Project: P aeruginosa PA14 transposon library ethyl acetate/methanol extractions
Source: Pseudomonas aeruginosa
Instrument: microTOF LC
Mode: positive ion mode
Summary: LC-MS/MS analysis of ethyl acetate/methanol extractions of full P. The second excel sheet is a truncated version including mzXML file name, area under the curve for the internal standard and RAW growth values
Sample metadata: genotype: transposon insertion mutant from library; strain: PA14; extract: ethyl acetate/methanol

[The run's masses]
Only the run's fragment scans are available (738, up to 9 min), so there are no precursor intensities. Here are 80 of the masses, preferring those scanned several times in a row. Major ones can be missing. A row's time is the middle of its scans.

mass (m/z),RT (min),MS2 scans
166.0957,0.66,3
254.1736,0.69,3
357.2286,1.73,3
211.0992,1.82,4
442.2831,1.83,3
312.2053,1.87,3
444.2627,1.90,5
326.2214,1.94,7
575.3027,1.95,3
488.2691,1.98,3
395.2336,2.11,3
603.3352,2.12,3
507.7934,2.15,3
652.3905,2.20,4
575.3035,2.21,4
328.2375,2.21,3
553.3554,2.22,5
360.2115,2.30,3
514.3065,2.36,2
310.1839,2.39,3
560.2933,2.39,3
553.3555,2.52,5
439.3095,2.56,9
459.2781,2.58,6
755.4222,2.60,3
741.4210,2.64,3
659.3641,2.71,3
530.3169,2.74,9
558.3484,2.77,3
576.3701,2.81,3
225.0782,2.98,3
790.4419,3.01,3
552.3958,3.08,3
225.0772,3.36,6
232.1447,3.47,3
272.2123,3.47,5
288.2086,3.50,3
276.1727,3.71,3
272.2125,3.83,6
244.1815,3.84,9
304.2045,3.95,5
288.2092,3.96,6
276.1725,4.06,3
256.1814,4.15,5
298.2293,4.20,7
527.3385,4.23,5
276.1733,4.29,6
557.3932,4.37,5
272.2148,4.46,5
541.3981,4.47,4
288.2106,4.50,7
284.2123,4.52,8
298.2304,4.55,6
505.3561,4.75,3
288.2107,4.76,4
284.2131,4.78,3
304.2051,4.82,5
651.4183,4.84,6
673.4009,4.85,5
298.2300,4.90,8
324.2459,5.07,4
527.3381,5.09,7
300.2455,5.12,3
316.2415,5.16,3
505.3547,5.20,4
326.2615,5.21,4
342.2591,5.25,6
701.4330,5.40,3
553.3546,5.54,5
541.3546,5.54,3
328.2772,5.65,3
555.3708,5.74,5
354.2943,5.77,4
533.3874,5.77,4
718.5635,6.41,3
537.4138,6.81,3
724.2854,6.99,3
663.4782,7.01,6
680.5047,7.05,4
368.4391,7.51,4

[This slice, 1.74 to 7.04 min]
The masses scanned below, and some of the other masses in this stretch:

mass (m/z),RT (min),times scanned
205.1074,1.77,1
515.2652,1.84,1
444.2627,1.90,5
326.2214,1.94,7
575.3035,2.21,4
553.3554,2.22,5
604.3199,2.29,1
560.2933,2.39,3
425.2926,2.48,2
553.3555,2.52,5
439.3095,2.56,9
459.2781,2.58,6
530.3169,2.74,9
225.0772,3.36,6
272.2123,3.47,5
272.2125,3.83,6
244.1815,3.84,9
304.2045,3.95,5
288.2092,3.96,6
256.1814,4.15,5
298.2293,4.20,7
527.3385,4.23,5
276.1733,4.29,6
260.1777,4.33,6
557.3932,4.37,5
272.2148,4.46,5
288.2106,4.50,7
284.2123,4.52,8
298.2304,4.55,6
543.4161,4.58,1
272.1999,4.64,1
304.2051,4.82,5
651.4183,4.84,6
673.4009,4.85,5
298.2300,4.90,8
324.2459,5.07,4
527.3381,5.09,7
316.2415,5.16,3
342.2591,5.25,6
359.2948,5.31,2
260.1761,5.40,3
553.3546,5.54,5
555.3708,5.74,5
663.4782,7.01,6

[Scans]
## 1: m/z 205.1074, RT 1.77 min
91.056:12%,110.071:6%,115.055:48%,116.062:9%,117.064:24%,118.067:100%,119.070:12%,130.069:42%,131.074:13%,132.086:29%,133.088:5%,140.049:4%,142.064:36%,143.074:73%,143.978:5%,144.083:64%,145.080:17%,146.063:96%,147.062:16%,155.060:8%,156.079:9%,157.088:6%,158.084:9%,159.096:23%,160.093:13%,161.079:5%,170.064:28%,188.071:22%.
Probably not a sample metabolite as such: calcium adduct ion, CaC6H19N3O2+. Estimated probability 0.71.

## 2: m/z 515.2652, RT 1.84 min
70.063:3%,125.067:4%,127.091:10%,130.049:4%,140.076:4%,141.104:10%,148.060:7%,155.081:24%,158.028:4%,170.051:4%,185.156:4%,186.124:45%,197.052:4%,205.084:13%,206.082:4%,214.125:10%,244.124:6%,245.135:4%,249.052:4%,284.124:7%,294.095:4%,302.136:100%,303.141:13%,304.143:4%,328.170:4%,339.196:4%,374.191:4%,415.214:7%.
Ion formula probably C27H39N4O4S+. Estimated probability 0.58.
Ranked candidates for C27H38N4O4S [M+H]+:
- Cc1ncsc1-c1ccc(CNC(=O)C2CCCN2C(=O)C(NC(=O)OC(C)(C)C)C(C)(C)C)cc1 15%
- something else 85%
Fragment ions:
- 148.060 C5H10NO4+
- 155.081 C7H11N2O2+
- 158.028 C6H8NO2S+
- 185.156 C11H21O2+
- 186.124 C8H16N3O2+
- 249.052 C16H9O3+
- 284.124 C16H18N3S+
- 302.136 C17H20NO4+

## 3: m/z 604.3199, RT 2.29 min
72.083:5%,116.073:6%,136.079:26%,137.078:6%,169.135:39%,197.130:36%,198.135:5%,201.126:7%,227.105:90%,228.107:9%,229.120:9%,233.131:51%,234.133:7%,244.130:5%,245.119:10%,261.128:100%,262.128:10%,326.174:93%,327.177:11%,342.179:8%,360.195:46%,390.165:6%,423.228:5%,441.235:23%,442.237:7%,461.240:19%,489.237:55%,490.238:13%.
Likely CC(C)C(N)C(=O)N1CCCC1C(=O)NC(Cc1ccc(O)cc1)C(=O)N1CCCC1C(=O)NC(CCC(N)=O)C(=O)O or a close isomer (C29H42N6O8, [M+H]+). Estimated probability 0.72. Class: Polypeptides. What was isolated is the M+1 isotope of that ion.

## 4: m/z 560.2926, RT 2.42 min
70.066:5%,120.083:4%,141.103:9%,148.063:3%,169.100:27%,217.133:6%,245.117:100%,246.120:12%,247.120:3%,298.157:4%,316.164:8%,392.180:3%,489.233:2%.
Ion C24H42N5O10+, likely [M+H]+ of C24H41N5O10; structure open. Estimated probability 0.84. Class: Polypeptides. This scan alone may not settle the call.
Ranked candidates for C24H41N5O10 [M+H]+:
- CCC(C)C(NC(=O)C(CCC(=O)O)NC(=O)C(N)C(C)O)C(=O)N1CCCC1C(=O)NC(C(=O)O)C(C)O (in silico) 10%
- CC(C)CC(NC(=O)C(CCC(=O)O)NC(=O)C(N)C(C)O)C(=O)N1CCCC1C(=O)NC(C(=O)O)C(C)O (in silico) 6%
- something else 84%
Fragment ions:
- 70.066 C4H8N+
- 120.083 C8H10N+
- 141.103 C7H13N2O+
- 169.100 C13H13+
- 217.133 C13H17N2O+
- 245.117 C15H17O3+
- 316.164 C12H22N5O5+

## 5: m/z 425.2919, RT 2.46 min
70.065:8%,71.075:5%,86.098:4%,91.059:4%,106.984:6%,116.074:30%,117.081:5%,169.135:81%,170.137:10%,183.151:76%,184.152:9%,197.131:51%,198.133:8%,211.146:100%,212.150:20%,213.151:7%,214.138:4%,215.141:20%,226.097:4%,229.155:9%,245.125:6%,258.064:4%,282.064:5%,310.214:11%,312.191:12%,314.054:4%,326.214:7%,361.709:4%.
Ion formula probably C24H41O6+. This spectrum alone may not be enough to confirm it. Much of the strong signal is not assigned to this ion.

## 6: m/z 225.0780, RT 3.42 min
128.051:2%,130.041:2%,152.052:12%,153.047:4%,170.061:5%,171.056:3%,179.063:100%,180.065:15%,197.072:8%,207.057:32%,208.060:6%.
Ion formula probably C12H9N4O+. Much of the strong signal is not assigned to this ion.

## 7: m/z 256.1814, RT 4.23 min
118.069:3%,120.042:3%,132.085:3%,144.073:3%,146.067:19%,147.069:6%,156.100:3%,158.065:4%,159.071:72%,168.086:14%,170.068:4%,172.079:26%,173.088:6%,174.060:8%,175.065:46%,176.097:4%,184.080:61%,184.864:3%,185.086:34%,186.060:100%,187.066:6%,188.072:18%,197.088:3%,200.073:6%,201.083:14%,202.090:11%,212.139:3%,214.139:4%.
Probably not a sample metabolite as such: calcium adduct ion, CaC12H28N2O+. This scan alone may not settle the call. Estimated probability 0.71.

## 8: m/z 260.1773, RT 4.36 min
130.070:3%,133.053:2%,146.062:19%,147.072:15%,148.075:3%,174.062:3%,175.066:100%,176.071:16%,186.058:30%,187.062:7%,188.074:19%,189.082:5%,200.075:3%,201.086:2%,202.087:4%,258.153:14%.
Probably not a sample metabolite as such: calcium adduct ion, CaC11H28N2O2+. Estimated probability 0.64.

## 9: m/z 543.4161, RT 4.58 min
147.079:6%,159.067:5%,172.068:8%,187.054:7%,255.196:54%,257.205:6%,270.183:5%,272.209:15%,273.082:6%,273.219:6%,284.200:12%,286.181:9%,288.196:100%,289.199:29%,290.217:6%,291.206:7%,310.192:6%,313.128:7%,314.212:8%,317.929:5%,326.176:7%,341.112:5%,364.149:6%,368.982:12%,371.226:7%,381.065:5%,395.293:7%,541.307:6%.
Ion formula probably C33H55N2O4+. Estimated probability 0.54.
Fragment ions:
- 147.079 C10H11O+
- 255.196 C15H27O3+
- 270.183 C18H24NO+
- 284.200 C19H26NO+
- 286.181 C18H24NO2+
- 288.196 C18H26NO2+
- 314.212 C20H28NO2+
- 371.226 C23H31O4+

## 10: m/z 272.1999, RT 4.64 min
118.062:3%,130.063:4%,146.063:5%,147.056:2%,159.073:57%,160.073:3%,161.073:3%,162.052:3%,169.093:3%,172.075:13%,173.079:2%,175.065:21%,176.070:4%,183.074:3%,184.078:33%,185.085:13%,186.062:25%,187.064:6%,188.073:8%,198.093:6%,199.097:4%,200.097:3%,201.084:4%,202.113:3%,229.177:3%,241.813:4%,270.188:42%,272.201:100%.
Ion C18H26NO+, likely [M+H]+ of C18H25NO; structure open.

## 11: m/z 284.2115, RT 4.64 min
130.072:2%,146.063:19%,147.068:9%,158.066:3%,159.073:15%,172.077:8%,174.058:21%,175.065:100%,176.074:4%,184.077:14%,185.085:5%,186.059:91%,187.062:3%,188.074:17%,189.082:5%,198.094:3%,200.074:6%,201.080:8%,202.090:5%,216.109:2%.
Probably not a sample metabolite as such: calcium adduct ion, CaC14H32N2O+. This scan alone may not settle the call. Estimated probability 0.82.

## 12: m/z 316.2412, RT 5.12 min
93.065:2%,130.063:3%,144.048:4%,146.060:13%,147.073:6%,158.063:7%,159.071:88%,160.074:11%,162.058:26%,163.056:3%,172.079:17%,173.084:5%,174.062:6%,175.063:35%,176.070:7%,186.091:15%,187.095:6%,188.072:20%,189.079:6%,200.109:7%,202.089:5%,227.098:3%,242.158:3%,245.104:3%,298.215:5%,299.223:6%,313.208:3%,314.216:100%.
Probably not a sample metabolite as such: magnesium adduct ion, MgC16H33N2ONa+. Estimated probability 0.55.

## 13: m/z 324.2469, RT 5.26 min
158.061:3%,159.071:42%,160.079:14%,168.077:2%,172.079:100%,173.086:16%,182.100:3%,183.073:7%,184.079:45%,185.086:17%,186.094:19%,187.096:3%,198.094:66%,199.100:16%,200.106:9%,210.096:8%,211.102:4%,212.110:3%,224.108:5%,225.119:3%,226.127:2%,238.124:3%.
Probably not a sample metabolite as such: calcium adduct ion, CaC17H36N2O+. Estimated probability 0.70.

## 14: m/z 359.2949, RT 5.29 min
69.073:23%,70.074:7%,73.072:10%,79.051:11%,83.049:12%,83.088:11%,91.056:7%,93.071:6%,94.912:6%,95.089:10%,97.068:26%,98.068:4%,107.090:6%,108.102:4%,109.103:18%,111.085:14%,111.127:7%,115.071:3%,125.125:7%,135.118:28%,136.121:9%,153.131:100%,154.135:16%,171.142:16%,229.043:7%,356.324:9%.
Ion formula probably C24H39O2+. Much of the strong signal is not assigned to this ion.

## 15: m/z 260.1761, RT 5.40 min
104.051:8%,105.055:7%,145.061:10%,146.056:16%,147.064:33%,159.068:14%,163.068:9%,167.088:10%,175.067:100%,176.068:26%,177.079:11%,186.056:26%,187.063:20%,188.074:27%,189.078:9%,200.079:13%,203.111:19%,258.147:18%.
Probably not a sample metabolite as such: calcium adduct ion, CaC11H28N2O2+. Estimated probability 0.64.

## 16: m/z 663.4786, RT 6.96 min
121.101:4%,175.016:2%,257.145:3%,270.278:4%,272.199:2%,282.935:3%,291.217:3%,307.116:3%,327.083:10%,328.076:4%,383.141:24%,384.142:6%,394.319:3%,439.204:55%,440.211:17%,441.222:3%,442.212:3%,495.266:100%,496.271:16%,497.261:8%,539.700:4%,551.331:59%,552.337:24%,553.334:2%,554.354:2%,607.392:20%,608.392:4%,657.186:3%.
Ion formula probably C37H68NaO8+. This spectrum alone may not be enough to confirm it. Much of the strong signal is not assigned to this ion.

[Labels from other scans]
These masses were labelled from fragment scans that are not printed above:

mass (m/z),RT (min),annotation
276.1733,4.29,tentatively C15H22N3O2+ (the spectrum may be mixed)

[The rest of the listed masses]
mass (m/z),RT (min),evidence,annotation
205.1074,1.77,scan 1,probably a calcium adduct ion
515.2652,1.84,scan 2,tentatively C27H39N4O4S+
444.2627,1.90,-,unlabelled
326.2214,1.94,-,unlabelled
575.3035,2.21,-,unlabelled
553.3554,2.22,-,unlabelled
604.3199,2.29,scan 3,perhaps an isotope peak of C29H43N6O8+
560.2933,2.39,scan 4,probably C24H41N5O10 [M+H]+
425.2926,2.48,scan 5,tentatively C24H41O6+ (the spectrum may be mixed)
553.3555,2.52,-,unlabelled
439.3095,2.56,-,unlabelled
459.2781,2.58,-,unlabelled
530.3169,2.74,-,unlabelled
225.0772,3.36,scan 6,tentatively C12H9N4O+ (the spectrum may be mixed)
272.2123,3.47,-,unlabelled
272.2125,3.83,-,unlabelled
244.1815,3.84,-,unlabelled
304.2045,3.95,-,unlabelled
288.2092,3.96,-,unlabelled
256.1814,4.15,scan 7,probably a calcium adduct ion
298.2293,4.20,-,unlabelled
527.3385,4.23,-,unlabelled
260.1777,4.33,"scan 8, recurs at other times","probably a calcium adduct ion (perhaps background, or a peak's tail)"
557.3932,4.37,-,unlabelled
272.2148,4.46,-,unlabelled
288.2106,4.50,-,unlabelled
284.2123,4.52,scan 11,probably a calcium adduct ion
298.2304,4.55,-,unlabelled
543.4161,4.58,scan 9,tentatively C33H55N2O4+
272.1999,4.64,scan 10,probably C18H25NO [M+H]+
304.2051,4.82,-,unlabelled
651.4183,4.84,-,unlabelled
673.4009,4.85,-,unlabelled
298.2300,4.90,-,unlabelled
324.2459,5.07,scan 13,probably a calcium adduct ion
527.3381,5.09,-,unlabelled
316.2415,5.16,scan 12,probably a magnesium adduct ion
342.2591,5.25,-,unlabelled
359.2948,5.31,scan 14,tentatively C24H39O2+ (the spectrum may be mixed)
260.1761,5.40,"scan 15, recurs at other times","probably a calcium adduct ion (perhaps background, or a peak's tail)"
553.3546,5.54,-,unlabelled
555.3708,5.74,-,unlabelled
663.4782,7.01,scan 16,tentatively C37H68NaO8+ (the spectrum may be mixed)